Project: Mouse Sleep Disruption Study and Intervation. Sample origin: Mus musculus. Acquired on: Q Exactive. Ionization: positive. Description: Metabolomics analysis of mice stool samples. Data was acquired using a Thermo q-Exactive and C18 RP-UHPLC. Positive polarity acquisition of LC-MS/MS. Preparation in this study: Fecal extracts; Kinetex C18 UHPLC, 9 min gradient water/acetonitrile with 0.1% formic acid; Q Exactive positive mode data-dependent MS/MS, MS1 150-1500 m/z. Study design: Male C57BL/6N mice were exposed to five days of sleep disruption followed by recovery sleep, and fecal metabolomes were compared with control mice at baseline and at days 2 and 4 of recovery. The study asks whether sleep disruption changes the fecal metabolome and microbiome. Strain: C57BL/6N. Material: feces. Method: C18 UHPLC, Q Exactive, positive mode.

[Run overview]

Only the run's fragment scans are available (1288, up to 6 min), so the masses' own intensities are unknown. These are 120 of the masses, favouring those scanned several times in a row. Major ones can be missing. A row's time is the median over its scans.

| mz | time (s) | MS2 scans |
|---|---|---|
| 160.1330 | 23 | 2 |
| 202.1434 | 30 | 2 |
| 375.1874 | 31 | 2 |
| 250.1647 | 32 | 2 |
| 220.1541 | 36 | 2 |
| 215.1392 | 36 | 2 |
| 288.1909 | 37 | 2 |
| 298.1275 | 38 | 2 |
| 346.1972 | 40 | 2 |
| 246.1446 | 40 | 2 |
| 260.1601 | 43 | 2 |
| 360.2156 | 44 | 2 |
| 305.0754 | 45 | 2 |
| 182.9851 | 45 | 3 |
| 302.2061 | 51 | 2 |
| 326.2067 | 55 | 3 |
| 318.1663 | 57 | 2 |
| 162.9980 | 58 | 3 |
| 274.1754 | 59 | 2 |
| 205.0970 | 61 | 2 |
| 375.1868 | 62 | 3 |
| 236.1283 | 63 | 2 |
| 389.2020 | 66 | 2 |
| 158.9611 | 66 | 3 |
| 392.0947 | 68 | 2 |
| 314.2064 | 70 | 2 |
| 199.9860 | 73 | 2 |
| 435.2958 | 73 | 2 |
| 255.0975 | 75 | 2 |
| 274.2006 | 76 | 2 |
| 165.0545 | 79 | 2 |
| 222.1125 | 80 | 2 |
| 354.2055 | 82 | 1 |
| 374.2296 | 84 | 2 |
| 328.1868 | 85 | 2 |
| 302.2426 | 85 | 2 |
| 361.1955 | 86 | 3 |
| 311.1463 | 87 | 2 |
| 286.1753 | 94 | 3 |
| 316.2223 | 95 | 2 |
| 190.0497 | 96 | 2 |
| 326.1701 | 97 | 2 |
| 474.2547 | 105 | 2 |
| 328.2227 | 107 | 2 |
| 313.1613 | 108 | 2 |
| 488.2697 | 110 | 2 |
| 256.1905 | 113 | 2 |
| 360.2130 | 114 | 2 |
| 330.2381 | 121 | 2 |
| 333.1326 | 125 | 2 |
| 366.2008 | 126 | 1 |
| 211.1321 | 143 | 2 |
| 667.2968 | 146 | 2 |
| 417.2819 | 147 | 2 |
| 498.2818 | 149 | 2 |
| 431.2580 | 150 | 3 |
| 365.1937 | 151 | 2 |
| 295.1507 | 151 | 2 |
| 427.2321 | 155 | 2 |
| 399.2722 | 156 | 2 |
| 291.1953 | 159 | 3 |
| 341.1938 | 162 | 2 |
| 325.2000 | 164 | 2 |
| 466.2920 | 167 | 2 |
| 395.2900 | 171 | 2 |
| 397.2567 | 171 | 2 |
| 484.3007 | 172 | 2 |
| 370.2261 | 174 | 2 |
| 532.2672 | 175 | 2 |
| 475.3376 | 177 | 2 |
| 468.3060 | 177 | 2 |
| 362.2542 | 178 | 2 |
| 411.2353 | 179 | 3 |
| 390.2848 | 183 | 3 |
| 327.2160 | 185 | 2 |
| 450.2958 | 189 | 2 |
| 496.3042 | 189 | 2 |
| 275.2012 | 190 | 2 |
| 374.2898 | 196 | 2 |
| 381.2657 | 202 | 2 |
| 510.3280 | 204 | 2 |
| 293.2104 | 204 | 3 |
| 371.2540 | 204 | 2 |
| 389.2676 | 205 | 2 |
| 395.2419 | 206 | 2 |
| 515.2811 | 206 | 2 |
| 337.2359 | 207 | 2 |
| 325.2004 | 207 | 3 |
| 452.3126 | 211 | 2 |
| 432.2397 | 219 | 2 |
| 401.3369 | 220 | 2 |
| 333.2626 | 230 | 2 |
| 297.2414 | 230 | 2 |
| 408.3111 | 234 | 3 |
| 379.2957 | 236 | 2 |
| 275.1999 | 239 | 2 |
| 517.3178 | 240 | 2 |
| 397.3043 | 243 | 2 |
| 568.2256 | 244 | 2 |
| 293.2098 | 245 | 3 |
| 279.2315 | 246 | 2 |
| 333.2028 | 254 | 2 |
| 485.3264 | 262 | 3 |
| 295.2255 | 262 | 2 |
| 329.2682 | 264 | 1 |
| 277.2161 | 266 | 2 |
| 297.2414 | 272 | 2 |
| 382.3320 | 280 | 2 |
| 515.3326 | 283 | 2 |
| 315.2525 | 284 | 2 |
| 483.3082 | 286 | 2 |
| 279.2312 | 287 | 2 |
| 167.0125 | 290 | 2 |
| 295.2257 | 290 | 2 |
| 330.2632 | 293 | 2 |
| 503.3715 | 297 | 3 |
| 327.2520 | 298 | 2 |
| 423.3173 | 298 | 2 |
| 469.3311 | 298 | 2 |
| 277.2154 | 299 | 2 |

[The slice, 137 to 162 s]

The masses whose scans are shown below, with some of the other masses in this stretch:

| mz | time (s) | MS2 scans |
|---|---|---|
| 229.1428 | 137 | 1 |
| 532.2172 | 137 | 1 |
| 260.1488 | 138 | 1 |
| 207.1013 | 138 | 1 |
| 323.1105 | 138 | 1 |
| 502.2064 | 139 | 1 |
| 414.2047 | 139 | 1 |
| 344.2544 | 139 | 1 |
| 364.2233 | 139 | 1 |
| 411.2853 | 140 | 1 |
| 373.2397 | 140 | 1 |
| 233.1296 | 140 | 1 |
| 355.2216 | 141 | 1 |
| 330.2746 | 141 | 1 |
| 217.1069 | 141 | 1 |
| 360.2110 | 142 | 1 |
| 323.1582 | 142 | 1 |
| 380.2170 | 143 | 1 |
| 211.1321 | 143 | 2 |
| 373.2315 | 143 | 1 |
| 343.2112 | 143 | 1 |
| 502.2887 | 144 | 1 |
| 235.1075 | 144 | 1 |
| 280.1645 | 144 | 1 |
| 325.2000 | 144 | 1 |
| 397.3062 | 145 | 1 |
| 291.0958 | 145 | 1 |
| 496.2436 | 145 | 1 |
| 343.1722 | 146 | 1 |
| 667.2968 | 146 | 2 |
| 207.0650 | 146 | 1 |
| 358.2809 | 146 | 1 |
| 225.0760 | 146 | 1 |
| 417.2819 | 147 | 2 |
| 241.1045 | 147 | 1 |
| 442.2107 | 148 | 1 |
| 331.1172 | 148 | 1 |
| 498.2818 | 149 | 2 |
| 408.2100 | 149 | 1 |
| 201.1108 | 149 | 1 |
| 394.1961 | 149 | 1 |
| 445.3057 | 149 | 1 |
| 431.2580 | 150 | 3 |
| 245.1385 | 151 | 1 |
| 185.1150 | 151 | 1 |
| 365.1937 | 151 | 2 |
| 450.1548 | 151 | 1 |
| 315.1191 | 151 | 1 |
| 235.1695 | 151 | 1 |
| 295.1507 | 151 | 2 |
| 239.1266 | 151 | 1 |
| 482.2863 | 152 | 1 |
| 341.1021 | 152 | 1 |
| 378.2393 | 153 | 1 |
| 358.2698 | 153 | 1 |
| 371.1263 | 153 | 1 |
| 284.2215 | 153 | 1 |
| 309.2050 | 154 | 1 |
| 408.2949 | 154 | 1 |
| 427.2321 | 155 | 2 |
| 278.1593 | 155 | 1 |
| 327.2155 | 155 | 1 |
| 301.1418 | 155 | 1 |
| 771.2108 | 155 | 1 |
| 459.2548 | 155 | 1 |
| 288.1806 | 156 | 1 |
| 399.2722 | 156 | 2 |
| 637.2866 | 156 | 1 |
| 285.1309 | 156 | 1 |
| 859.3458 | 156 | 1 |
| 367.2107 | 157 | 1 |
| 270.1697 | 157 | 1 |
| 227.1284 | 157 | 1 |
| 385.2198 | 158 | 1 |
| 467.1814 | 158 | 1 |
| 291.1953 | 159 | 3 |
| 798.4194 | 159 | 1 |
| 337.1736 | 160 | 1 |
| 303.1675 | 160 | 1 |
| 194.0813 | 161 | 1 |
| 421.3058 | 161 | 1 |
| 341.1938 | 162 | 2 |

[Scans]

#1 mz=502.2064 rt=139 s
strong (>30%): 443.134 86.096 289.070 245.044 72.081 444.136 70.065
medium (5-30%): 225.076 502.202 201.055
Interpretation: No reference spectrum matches. No formula scored well. Neutral losses: C3H9N to 443.134. Fragments with one fitting formula: 86.096 C5H12N+, 72.081 C4H10N+, 70.065 C4H8N+. Commonly read as 86.096 (leucine or isoleucine immonium), 70.065 (proline immonium), though other structures fit.

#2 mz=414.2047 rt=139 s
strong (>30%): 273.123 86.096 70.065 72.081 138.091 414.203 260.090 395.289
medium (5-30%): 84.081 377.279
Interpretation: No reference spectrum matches. Formula candidates: C22H28N3O5+, score 0.09. Fragments with one fitting formula: 86.096 C5H12N+, 84.081 C5H10N+, 72.081 C4H10N+, 70.065 C4H8N+. Commonly read as 86.096 (leucine or isoleucine immonium), 84.081 (lysine or pipecolate immonium), 70.065 (proline immonium), though other structures fit.

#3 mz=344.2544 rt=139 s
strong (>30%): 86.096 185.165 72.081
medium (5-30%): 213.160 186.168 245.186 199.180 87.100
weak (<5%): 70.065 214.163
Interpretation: Ion C17H34N3O4+, likely [M+H]+ of C17H33N3O4; structure open. Estimated probability 0.99.
Structure candidates for C17H33N3O4 [M+H]+, most likely first: Val-Ile-Ile, CCC(C)C(NC(=O)C(NC(=O)C(N)C(C)C)C(C)CC)C(=O)O 0.06; Val-Ile-Leu, CCC(C)C(NC(=O)C(N)C(C)C)C(=O)NC(CC(C)C)C(=O)O 0.04; Val-Leu-Ile, CCC(C)C(NC(=O)C(CC(C)C)NC(=O)C(N)C(C)C)C(=O)O 0.03; other 0.87
Annotated peaks: 245.186 C12H25N2O3+ (C5H9NO lost); 213.160 C11H21N2O2+ (C6H13NO2 lost); 199.180 C11H23N2O+ (C6H11NO3 lost); 185.165 C10H21N2O+ (C7H13NO3 lost); 86.096 C5H12N+; 72.081 C4H10N+; 70.065 C4H8N+

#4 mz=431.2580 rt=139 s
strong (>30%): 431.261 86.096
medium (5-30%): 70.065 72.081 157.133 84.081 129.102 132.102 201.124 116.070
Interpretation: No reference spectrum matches. No formula scored well. Fragments with one fitting formula: 116.070 C5H10NO2+, 86.096 C5H12N+, 84.081 C5H10N+, 72.081 C4H10N+, 70.065 C4H8N+. Commonly read as 86.096 (leucine or isoleucine immonium), 84.081 (lysine or pipecolate immonium), 70.065 (proline immonium), though other structures fit.

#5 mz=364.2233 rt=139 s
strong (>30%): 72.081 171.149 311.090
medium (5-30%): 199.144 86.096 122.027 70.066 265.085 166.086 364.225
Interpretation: Ion C19H30N3O4+, likely [M+H]+ of C19H29N3O4; structure open. Estimated probability 0.97.
Structure candidates for C19H29N3O4 [M+H]+, most likely first: Val-Val-Phe, CC(C)C(N)C(=O)NC(C(=O)NC(Cc1ccccc1)C(=O)O)C(C)C 0.44; other 0.56
Annotated peaks: 364.225 C19H30N3O4+ precursor; 199.144 C10H19N2O2+ (C9H11NO2 lost); 171.149 C9H19N2O+ (C10H11NO3 lost); 166.086 C9H12NO2+ (C10H18N2O2 lost); 86.096 C5H12N+; 72.081 C4H10N+; 70.066 C4H8N+

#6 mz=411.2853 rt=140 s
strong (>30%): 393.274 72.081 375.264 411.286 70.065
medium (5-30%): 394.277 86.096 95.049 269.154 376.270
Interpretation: Ion C22H39N2O5+, likely [M+H]+ of C22H38N2O5; structure open. Estimated probability 0.89.
Annotated peaks: 411.286 C22H39N2O5+ precursor; 393.274 C22H37N2O4+ (H2O lost); 375.264 C22H35N2O3+ (2 H2O lost); 95.049 C6H7O+; 86.096 C5H12N+; 72.081 C4H10N+; 70.065 C4H8N+

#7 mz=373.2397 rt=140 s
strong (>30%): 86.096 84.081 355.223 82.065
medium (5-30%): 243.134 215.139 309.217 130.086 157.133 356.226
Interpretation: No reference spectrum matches. No formula scored well. Fragments with one fitting formula: 86.096 C5H12N+, 84.081 C5H10N+, 82.065 C5H8N+. Commonly read as 86.096 (leucine or isoleucine immonium), 84.081 (lysine or pipecolate immonium), though other structures fit.

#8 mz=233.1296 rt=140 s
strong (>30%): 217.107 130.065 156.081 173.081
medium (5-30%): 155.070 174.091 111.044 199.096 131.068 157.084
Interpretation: Tentative composition C13H17N2O2+. Some main peaks are unassigned, so the spectrum may be mixed.

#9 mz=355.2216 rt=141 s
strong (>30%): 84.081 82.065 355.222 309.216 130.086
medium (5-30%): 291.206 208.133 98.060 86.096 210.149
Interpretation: Level 4: C18H31N2O5+.
Annotated peaks: 355.222 C18H31N2O5+ precursor; 309.216 C17H29N2O3+ (CH2O2 lost); 291.206 C17H27N2O2+ (CH2O2 + H2O lost); 210.149 C12H20NO2+ (C6H11NO3 lost); 208.133 C12H18NO2+ (C6H13NO3 lost); 130.086 C6H12NO2+; 98.060 C5H8NO+; 86.096 C5H12N+; 84.081 C5H10N+; 82.065 C5H8N+

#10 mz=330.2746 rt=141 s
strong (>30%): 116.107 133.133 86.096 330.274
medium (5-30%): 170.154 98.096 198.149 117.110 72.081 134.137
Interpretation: Ion C17H36N3O3+, likely [M+H]+ of C17H35N3O3; structure open. Estimated probability 0.98.
Annotated peaks: 330.274 C17H36N3O3+ precursor; 198.149 C11H20NO2+ (C6H16N2O lost); 170.154 C10H20NO+ (C7H16N2O2 lost); 133.133 C6H17N2O+ (C11H19NO2 lost); 116.107 C6H14NO+; 98.096 C6H12N+; 86.096 C5H12N+; 72.081 C4H10N+

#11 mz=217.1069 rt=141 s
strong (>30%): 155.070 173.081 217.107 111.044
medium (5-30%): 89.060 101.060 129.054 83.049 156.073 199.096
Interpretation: Ion formula C10H17O5+; adduct and structure open. Estimated probability 0.95.
Annotated peaks: 217.107 C10H17O5+ precursor; 199.096 C10H15O4+ (H2O lost); 173.081 C8H13O4+ (C2H4O lost); 155.070 C8H11O3+ (C2H6O2 lost); 129.054 C6H9O3+ (C4H8O2 lost); 111.044 C6H7O2+ (C4H10O3 lost); 101.060 C5H9O2+ (C5H8O3 lost); 89.060 C4H9O2+ (C6H8O3 lost); 83.049 C5H7O+ (C5H10O4 lost)

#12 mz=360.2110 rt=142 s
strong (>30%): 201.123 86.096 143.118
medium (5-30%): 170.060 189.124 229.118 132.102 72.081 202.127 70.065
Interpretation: [M+H]+ of C16H29N3O6; a weak lead is Asp-Ile-Leu, CCC(C)C(NC(=O)C(N)CC(=O)O)C(=O)NC(CC(C)C)C(=O)O or something close to it. Estimated probability 0.51.
Annotated peaks: 229.118 C10H17N2O4+ (C6H13NO2 lost); 201.123 C9H17N2O3+ (C7H13NO3 lost); 189.124 C8H17N2O3+ (C8H13NO3 lost); 170.060 C11H8NO+; 143.118 C7H15N2O+; 132.102 C6H14NO2+; 86.096 C5H12N+; 72.081 C4H10N+; 70.065 C4H8N+

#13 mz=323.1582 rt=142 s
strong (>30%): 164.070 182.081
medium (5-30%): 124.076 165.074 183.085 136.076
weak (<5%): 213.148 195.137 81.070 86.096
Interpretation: Tentative composition C16H23N2O5+. Estimated probability 0.51.
Annotated peaks: 213.148 C12H21O3+ (C4H2N2O2 lost); 182.081 C9H12NO3+ (C7H11NO2 lost); 164.070 C9H10NO2+ (C7H13NO3 lost); 136.076 C8H10NO+ (C8H13NO4 lost); 124.076 C7H10NO+ (C9H13NO4 lost)

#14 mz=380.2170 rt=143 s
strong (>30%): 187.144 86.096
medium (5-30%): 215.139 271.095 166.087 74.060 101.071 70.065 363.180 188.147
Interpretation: [M+H]+ of C19H29N3O5; a weak lead is Thr-Ile-Phe, CCC(C)C(NC(=O)C(N)C(C)O)C(=O)NC(Cc1ccccc1)C(=O)O or something close to it. Estimated probability 0.52.
Annotated peaks: 215.139 C10H19N2O3+ (C9H11NO2 lost); 187.144 C9H19N2O2+ (C10H11NO3 lost); 166.087 C9H12NO2+; 101.071 C4H9N2O+; 86.096 C5H12N+; 74.060 C3H8NO+; 70.065 C4H8N+

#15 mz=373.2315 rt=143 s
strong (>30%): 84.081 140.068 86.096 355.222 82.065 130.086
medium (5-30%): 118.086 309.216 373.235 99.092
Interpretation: Tentative composition C18H33N2O6+. Estimated probability 0.68.
Annotated peaks: 373.235 C18H33N2O6+ precursor; 355.222 C18H31N2O5+ (H2O lost); 309.216 C17H29N2O3+ (CH2O2 + H2O lost); 130.086 C6H12NO2+; 118.086 C5H12NO2+; 99.092 C5H11N2+; 86.096 C5H12N+; 84.081 C5H10N+; 82.065 C5H8N+

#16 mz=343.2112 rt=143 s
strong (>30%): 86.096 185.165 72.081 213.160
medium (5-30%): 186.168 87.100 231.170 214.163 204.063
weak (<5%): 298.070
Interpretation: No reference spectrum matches. No formula scored well. Fragments with one fitting formula: 86.096 C5H12N+, 72.081 C4H10N+. Commonly read as 86.096 (leucine or isoleucine immonium), though other structures fit.

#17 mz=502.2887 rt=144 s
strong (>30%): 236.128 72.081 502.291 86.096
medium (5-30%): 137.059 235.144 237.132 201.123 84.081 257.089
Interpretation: Ion C27H40N3O6+, likely [M+H]+ of C27H39N3O6; structure open. Estimated probability 0.95. Likely class: Phenols.
Structure candidates for C27H39N3O6 [M+H]+, most likely first: COc1cc(CCC(=O)NCCCCNCCCNC(=O)CCc2ccc(O)c(OC)c2)ccc1O (in silico) 0.07; COc1cc(CCC(=O)NCCCN(CCCCN)C(=O)CCc2ccc(O)c(OC)c2)ccc1O (in silico) 0.03; other 0.90
Annotated peaks: 502.291 C27H40N3O6+ precursor; 236.128 C13H18NO3+; 235.144 C13H19N2O2+; 201.123 C9H17N2O3+; 137.059 C8H9O2+; 86.096 C5H12N+; 84.081 C5H10N+; 72.081 C4H10N+

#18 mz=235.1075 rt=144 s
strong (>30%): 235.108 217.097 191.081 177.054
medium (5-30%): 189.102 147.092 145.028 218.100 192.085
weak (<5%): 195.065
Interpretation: Ion formula C12H15N2O3+; adduct and structure open. Estimated probability 1.00.
Annotated peaks: 235.108 C12H15N2O3+ precursor; 217.097 C12H13N2O2+ (H2O lost); 191.081 C10H11N2O2+ (C2H4O lost); 189.102 C11H13N2O+ (CH2O2 lost); 177.054 C10H9O3+ (C2H6N2 lost); 147.092 C9H11N2+ (C3H4O3 lost); 145.028 C9H5O2+ (C3H10N2O lost)

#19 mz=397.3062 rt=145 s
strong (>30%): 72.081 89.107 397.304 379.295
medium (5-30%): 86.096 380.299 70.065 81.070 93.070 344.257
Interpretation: Ion C22H41N2O4+, likely [M+H]+ of C22H40N2O4; structure open. Estimated probability 0.87.
Annotated peaks: 397.304 C22H41N2O4+ precursor; 379.295 C22H39N2O3+ (H2O lost); 344.257 C22H34NO2+ (2 H2O + NH3 lost); 93.070 C7H9+; 89.107 C4H13N2+; 86.096 C5H12N+; 81.070 C6H9+; 72.081 C4H10N+; 70.065 C4H8N+

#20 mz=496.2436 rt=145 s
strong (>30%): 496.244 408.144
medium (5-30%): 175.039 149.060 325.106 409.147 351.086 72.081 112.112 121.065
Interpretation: Ion C27H34N3O6+, likely [M+H]+ of C27H33N3O6; structure open. Estimated probability 0.98.
Structure candidates for C27H33N3O6 [M+H]+, most likely first: COc1ccc2cc1Oc1cc(cc(OC)c1O)C=CC(=O)NCCCCNCCCNC(=O)C=C2 0.07; COc1cc2ccc1Oc1cc(cc(OC)c1O)C=CC(=O)NCCCCNCCCNC(=O)C=C2 (in silico) 0.05; COc1c2ccc(c1OC)Oc1cc(ccc1O)C=CC(=O)NCCCNCCCCNC(=O)C=C2 0.04; other 0.84
Annotated peaks: 496.244 C27H34N3O6+ precursor; 408.144 C23H22NO6+ (C4H12N2 lost); 351.086 C20H15O6+ (C7H19N3 lost); 325.106 C19H17O5+ (C8H17N3O lost); 175.039 C10H7O3+; 149.060 C9H9O2+; 121.065 C8H9O+; 112.112 C7H14N+; 72.081 C4H10N+

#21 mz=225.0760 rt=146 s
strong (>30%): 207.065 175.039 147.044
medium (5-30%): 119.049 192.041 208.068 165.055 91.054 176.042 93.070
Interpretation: Putatively Sinapic acid (C11H12O5, [M+H]+): c1(OC)cc(C=CC(=O)O)cc(OC)c1O.
Annotated peaks: 207.065 C11H11O4+ (H2O lost); 175.039 C10H7O3+; 165.055 C9H9O3+ (C2H4O2 lost); 147.044 C9H7O2+ coumaroyl acylium; 119.049 C8H7O+ (C3H6O4 lost); 93.070 C7H9+ (C4H4O5 lost); 91.054 C7H7+ benzyl/tropylium

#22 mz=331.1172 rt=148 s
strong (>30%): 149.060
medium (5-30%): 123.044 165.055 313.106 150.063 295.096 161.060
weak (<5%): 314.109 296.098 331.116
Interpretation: Ion C18H19O6+, likely [M+H]+ of C18H18O6; structure open. Estimated probability 0.99.
Structure candidates for C18H18O6 [M+H]+, most likely first: 3,4-bis[(3,4-dihydroxyphenyl)methyl]oxolan-2-one, O=C1OCC(Cc2ccc(O)c(O)c2)C1Cc1ccc(O)c(O)c1 0.13; O=C1OCC(Cc2cc(O)cc(O)c2)C1Cc1cc(O)cc(O)c1 (in silico) 0.06; other 0.81
Annotated peaks: 331.116 C18H19O6+ precursor; 313.106 C18H17O5+ (H2O lost); 295.096 C18H15O4+ (2 H2O lost); 165.055 C9H9O3+ (C9H10O3 lost); 161.060 C10H9O2+ (C8H10O4 lost); 149.060 C9H9O2+ (C9H10O4 lost); 123.044 C7H7O2+

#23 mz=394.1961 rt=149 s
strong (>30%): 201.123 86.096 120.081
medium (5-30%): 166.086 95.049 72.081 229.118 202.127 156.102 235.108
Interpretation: Ion C19H28N3O6+, likely [M+H]+ of C19H27N3O6; structure open. Estimated probability 0.94.
Structure candidates for C19H27N3O6 [M+H]+, most likely first: Asp-Ile-Phe, CCC(C)C(NC(=O)C(N)CC(=O)O)C(=O)NC(Cc1ccccc1)C(=O)O 0.52; Asp-Leu-Phe, CC(C)CC(NC(=O)C(N)CC(=O)O)C(=O)NC(Cc1ccccc1)C(=O)O 0.07; other 0.41
Annotated peaks: 235.108 C12H15N2O3+ (C7H13NO3 lost); 229.118 C10H17N2O4+ (C9H11NO2 lost); 201.123 C9H17N2O3+ (C10H11NO3 lost); 166.086 C9H12NO2+; 156.102 C8H14NO2+; 120.081 C8H10N+; 95.049 C6H7O+; 86.096 C5H12N+; 72.081 C4H10N+

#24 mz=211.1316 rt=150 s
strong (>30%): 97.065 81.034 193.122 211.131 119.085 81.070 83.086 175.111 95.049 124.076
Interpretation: Ion formula C12H19O3+; adduct and structure open. Estimated probability 1.00.
Annotated peaks: 211.131 C12H19O3+ precursor; 193.122 C12H17O2+ (H2O lost); 175.111 C12H15O+ (2 H2O lost); 119.085 C9H11+ (C3H8O3 lost); 97.065 C6H9O+ (C6H10O2 lost); 95.049 C6H7O+ (C6H12O2 lost); 83.086 C6H11+ (C6H8O3 lost); 81.070 C6H9+ (C6H10O3 lost); 81.034 C5H5O+ (C7H14O2 lost)

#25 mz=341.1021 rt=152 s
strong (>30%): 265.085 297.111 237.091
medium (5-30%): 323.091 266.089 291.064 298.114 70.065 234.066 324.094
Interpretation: Ion C19H17O6+, likely [M+H]+ of C19H16O6; structure open. Estimated probability 0.96.
Annotated peaks: 323.091 C19H15O5+ (H2O lost); 297.111 C18H17O4+ (CO2 lost); 291.064 C18H11O4+; 265.085 C17H13O3+ (C2H4O3 lost); 237.091 C16H13O2+ (C3H4O4 lost)

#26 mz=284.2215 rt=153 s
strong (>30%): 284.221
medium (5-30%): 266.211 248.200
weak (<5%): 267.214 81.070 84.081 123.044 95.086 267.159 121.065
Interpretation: Ion C16H30NO3+, likely [M+H]+ of C16H29NO3; structure open. Estimated probability 0.79.
Annotated peaks: 284.221 C16H30NO3+ precursor; 266.211 C16H28NO2+ (H2O lost); 248.200 C16H26NO+ (2 H2O lost); 123.044 C7H7O2+; 121.065 C8H9O+; 95.086 C7H11+ (C9H19NO3 lost); 84.081 C5H10N+; 81.070 C6H9+

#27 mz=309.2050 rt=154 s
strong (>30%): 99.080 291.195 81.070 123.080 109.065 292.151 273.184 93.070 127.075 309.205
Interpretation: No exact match. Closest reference: FA 18:2;O3 ([M+H-2H2O]+ 293.2111), shifted by +15.9949 (+O). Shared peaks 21, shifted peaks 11. Ion formula C18H29O4+. Treat the relationship as a lead only.
Annotated peaks: 309.205 C18H29O4+ precursor; 291.195 C18H27O3+ (H2O lost); 273.184 C18H25O2+ (2 H2O lost); 123.080 C8H11O+ (C10H18O3 lost); 109.065 C7H9O+; 99.080 C6H11O+; 93.070 C7H9+; 81.070 C6H9+

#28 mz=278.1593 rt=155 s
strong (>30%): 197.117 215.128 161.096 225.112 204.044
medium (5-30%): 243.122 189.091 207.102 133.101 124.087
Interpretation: Ion C12H24NO6+, likely [M+NH4]+ of C12H20O6; structure open. Estimated probability 0.96.
Structure candidates for C12H20O6 [M+NH4]+, most likely first: O=C(O)CCCCCCCC(=O)CC(O)C(=O)O (in silico) 0.14; 8-[(2S,4S)-2,4-dihydroxy-3-oxooxolan-2-yl]octanoic acid, O=C(O)CCCCCCCC1(O)OCC(O)C1=O 0.09; other 0.77
Annotated peaks: 243.122 C12H19O5+ (H2O + NH3 lost); 225.112 C12H17O4+ (2 H2O + NH3 lost); 215.128 C11H19O4+ (CH5NO2 lost); 207.102 C12H15O3+; 197.117 C11H17O3+; 189.091 C12H13O2+; 161.096 C11H13O+; 133.101 C10H13+

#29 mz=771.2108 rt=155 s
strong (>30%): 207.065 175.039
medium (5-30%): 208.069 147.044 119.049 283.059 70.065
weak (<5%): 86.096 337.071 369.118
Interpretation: Ion formula C37H39O18+; adduct and structure open. Estimated probability 0.99.
Annotated peaks: 337.071 C19H13O6+; 283.059 C16H11O5+; 207.065 C11H11O4+; 175.039 C10H7O3+; 147.044 C9H7O2+; 119.049 C8H7O+

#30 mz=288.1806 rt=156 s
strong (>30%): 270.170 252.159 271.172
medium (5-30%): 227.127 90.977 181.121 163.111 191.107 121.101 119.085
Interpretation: Ion C14H26NO5+, likely [M+H]+ of C14H25NO5; structure open. Estimated probability 0.94.
Structure candidates for C14H25NO5 [M+H]+, most likely first: O=C(O)CCCCCCCC(=O)CCC(=O)NCCO 0.31; other 0.69
Annotated peaks: 270.170 C14H24NO4+ (H2O lost); 252.159 C14H22NO3+ (2 H2O lost); 227.127 C12H19O4+ (C2H7NO lost); 191.107 C12H15O2+; 181.121 C11H17O2+ (C3H9NO3 lost); 163.111 C11H15O+; 119.085 C9H11+

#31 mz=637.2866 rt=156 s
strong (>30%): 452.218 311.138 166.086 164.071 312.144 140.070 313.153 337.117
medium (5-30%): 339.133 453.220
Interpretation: Tentative composition C33H41N4O9+. Estimated probability 0.74.
Annotated peaks: 452.218 C25H30N3O5+ (C8H11NO4 lost); 339.133 C19H19N2O4+; 337.117 C19H17N2O4+; 313.153 C18H21N2O3+; 311.138 C18H19N2O3+; 166.086 C9H12NO2+; 164.071 C9H10NO2+; 140.070 C7H10NO2+

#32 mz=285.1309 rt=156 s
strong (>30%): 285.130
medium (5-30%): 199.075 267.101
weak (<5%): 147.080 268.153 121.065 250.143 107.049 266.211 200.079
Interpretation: Ion formula C12H22NaO6+; adduct and structure open. Another ion of the same compound would help confirm this.

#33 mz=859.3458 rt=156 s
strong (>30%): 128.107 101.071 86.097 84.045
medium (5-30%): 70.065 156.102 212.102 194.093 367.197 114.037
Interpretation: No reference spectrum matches. No formula scored well. Fragments with one fitting formula: 101.071 C4H9N2O+, 86.097 C5H12N+, 84.045 C4H6NO+, 70.065 C4H8N+. Commonly read as 86.097 (leucine or isoleucine immonium), 84.045 (glutamate or glutamine fragment), 70.065 (proline immonium), though other structures fit.

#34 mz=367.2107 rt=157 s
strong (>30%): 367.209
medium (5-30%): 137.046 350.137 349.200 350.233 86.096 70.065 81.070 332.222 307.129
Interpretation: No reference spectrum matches. No formula scored well. Neutral losses: H2O to 349.200. Fragments with one fitting formula: 86.096 C5H12N+, 81.070 C6H9+, 70.065 C4H8N+. Commonly read as 86.096 (leucine or isoleucine immonium), 70.065 (proline immonium), though other structures fit.

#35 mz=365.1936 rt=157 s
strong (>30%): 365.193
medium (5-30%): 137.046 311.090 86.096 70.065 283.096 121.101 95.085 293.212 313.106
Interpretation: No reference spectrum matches. No formula scored well. Fragments with one fitting formula: 95.085 C7H11+, 86.096 C5H12N+, 70.065 C4H8N+. Commonly read as 86.096 (leucine or isoleucine immonium), 70.065 (proline immonium), though other structures fit.

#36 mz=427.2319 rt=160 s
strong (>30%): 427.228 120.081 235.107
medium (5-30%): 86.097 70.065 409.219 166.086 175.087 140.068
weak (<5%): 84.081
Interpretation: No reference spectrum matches. Formula candidates: C23H31N4O4+, score 0.13. Fragments with one fitting formula: 120.081 C8H10N+, 86.097 C5H12N+, 84.081 C5H10N+, 70.065 C4H8N+. Commonly read as 120.081 (phenylalanine immonium), 86.097 (leucine or isoleucine immonium), 70.065 (proline immonium), though other structures fit.

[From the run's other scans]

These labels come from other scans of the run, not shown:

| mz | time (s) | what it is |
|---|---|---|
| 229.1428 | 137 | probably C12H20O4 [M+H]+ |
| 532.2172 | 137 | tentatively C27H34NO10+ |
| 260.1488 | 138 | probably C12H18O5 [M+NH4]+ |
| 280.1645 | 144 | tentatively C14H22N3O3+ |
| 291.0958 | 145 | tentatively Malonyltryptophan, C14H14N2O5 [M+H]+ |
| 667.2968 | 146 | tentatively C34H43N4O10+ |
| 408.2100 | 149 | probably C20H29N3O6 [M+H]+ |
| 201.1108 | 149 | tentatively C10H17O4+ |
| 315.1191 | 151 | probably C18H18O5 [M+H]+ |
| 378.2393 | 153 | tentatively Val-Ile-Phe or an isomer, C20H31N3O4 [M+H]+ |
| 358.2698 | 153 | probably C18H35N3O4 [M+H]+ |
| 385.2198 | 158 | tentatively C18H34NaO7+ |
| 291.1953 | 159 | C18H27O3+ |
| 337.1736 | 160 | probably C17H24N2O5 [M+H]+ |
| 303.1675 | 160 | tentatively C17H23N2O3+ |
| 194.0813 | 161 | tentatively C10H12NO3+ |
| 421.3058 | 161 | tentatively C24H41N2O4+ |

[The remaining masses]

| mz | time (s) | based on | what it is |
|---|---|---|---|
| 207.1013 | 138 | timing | probably [M+H-2H2O]+ of the molecule that gives 260.1488 (C12H18O5) |
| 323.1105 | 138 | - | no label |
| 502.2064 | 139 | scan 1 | no label |
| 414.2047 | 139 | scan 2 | no label |
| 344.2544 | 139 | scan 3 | probably C17H33N3O4 [M+H]+ |
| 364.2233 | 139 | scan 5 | probably C19H29N3O4 [M+H]+ |
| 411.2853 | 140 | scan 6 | probably C22H38N2O5 [M+H]+ |
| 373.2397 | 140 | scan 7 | no label |
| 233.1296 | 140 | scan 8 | tentatively C13H17N2O2+ (the spectrum may be mixed) |
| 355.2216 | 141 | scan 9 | C18H31N2O5+ |
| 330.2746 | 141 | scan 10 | probably C17H35N3O3 [M+H]+ |
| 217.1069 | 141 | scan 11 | C10H17O5+ |
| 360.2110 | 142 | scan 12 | tentatively Asp-Ile-Leu or an isomer, C16H29N3O6 [M+H]+ |
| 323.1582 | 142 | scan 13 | tentatively C16H23N2O5+ |
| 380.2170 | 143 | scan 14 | tentatively Thr-Ile-Phe or an isomer, C19H29N3O5 [M+H]+ |
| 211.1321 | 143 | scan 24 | C12H19O3+ |
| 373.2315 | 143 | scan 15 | tentatively C18H33N2O6+ |
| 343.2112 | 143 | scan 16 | no label |
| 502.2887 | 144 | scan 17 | probably C27H39N3O6 [M+H]+ |
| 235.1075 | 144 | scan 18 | C12H15N2O3+ |
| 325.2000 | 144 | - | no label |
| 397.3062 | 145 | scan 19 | probably C22H40N2O4 [M+H]+ |
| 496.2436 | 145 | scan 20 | probably C27H33N3O6 [M+H]+ |
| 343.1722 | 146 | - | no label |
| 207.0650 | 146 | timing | probably [M+H-H2O]+ of the molecule that gives 225.0760 (putatively Sinapic acid) |
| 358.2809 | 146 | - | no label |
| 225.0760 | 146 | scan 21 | putatively Sinapic acid, C11H12O5 [M+H]+ |
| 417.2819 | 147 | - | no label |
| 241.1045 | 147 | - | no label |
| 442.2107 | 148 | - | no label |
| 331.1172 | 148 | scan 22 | probably C18H18O6 [M+H]+ |
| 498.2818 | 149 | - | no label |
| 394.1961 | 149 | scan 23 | probably C19H27N3O6 [M+H]+ |
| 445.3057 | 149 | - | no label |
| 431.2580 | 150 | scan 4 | no label |
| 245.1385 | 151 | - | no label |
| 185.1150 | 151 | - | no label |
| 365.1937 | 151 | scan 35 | no label |
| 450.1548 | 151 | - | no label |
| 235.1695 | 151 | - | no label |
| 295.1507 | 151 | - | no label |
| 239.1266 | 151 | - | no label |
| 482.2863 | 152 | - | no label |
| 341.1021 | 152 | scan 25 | probably C19H16O6 [M+H]+ |
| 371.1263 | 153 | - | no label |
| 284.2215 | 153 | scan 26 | probably C16H29NO3 [M+H]+ |
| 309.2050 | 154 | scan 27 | C18H29O4+ |
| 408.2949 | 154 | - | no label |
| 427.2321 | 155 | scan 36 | no label |
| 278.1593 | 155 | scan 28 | probably C12H20O6 [M+NH4]+ |
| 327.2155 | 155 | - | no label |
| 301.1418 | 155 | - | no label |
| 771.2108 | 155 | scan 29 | C37H39O18+ |
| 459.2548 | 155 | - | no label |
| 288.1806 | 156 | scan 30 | probably C14H25NO5 [M+H]+ |
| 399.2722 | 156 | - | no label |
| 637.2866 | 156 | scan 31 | tentatively C33H41N4O9+ |
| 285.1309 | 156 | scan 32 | probably C12H22NaO6+ |
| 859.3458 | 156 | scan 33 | no label |
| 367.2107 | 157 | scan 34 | no label |
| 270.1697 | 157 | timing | probably [M+H-H2O]+ of the molecule that gives 288.1806 (C14H25NO5) |
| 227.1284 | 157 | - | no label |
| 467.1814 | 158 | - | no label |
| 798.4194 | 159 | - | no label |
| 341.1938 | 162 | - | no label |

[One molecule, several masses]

- At 138 s, 2 masses probably come from one molecule, C12H18O5: 260.1488 [M+NH4]+ and 207.1013 [M+H-2H2O]+.
- At 146 s, 2 masses probably come from one molecule, putatively Sinapic acid (C11H12O5): 225.0760 [M+H]+ and 207.0650 [M+H-H2O]+.
- At 156 s, 2 masses probably come from one molecule, C14H25NO5: 288.1806 [M+H]+ and 270.1697 [M+H-H2O]+.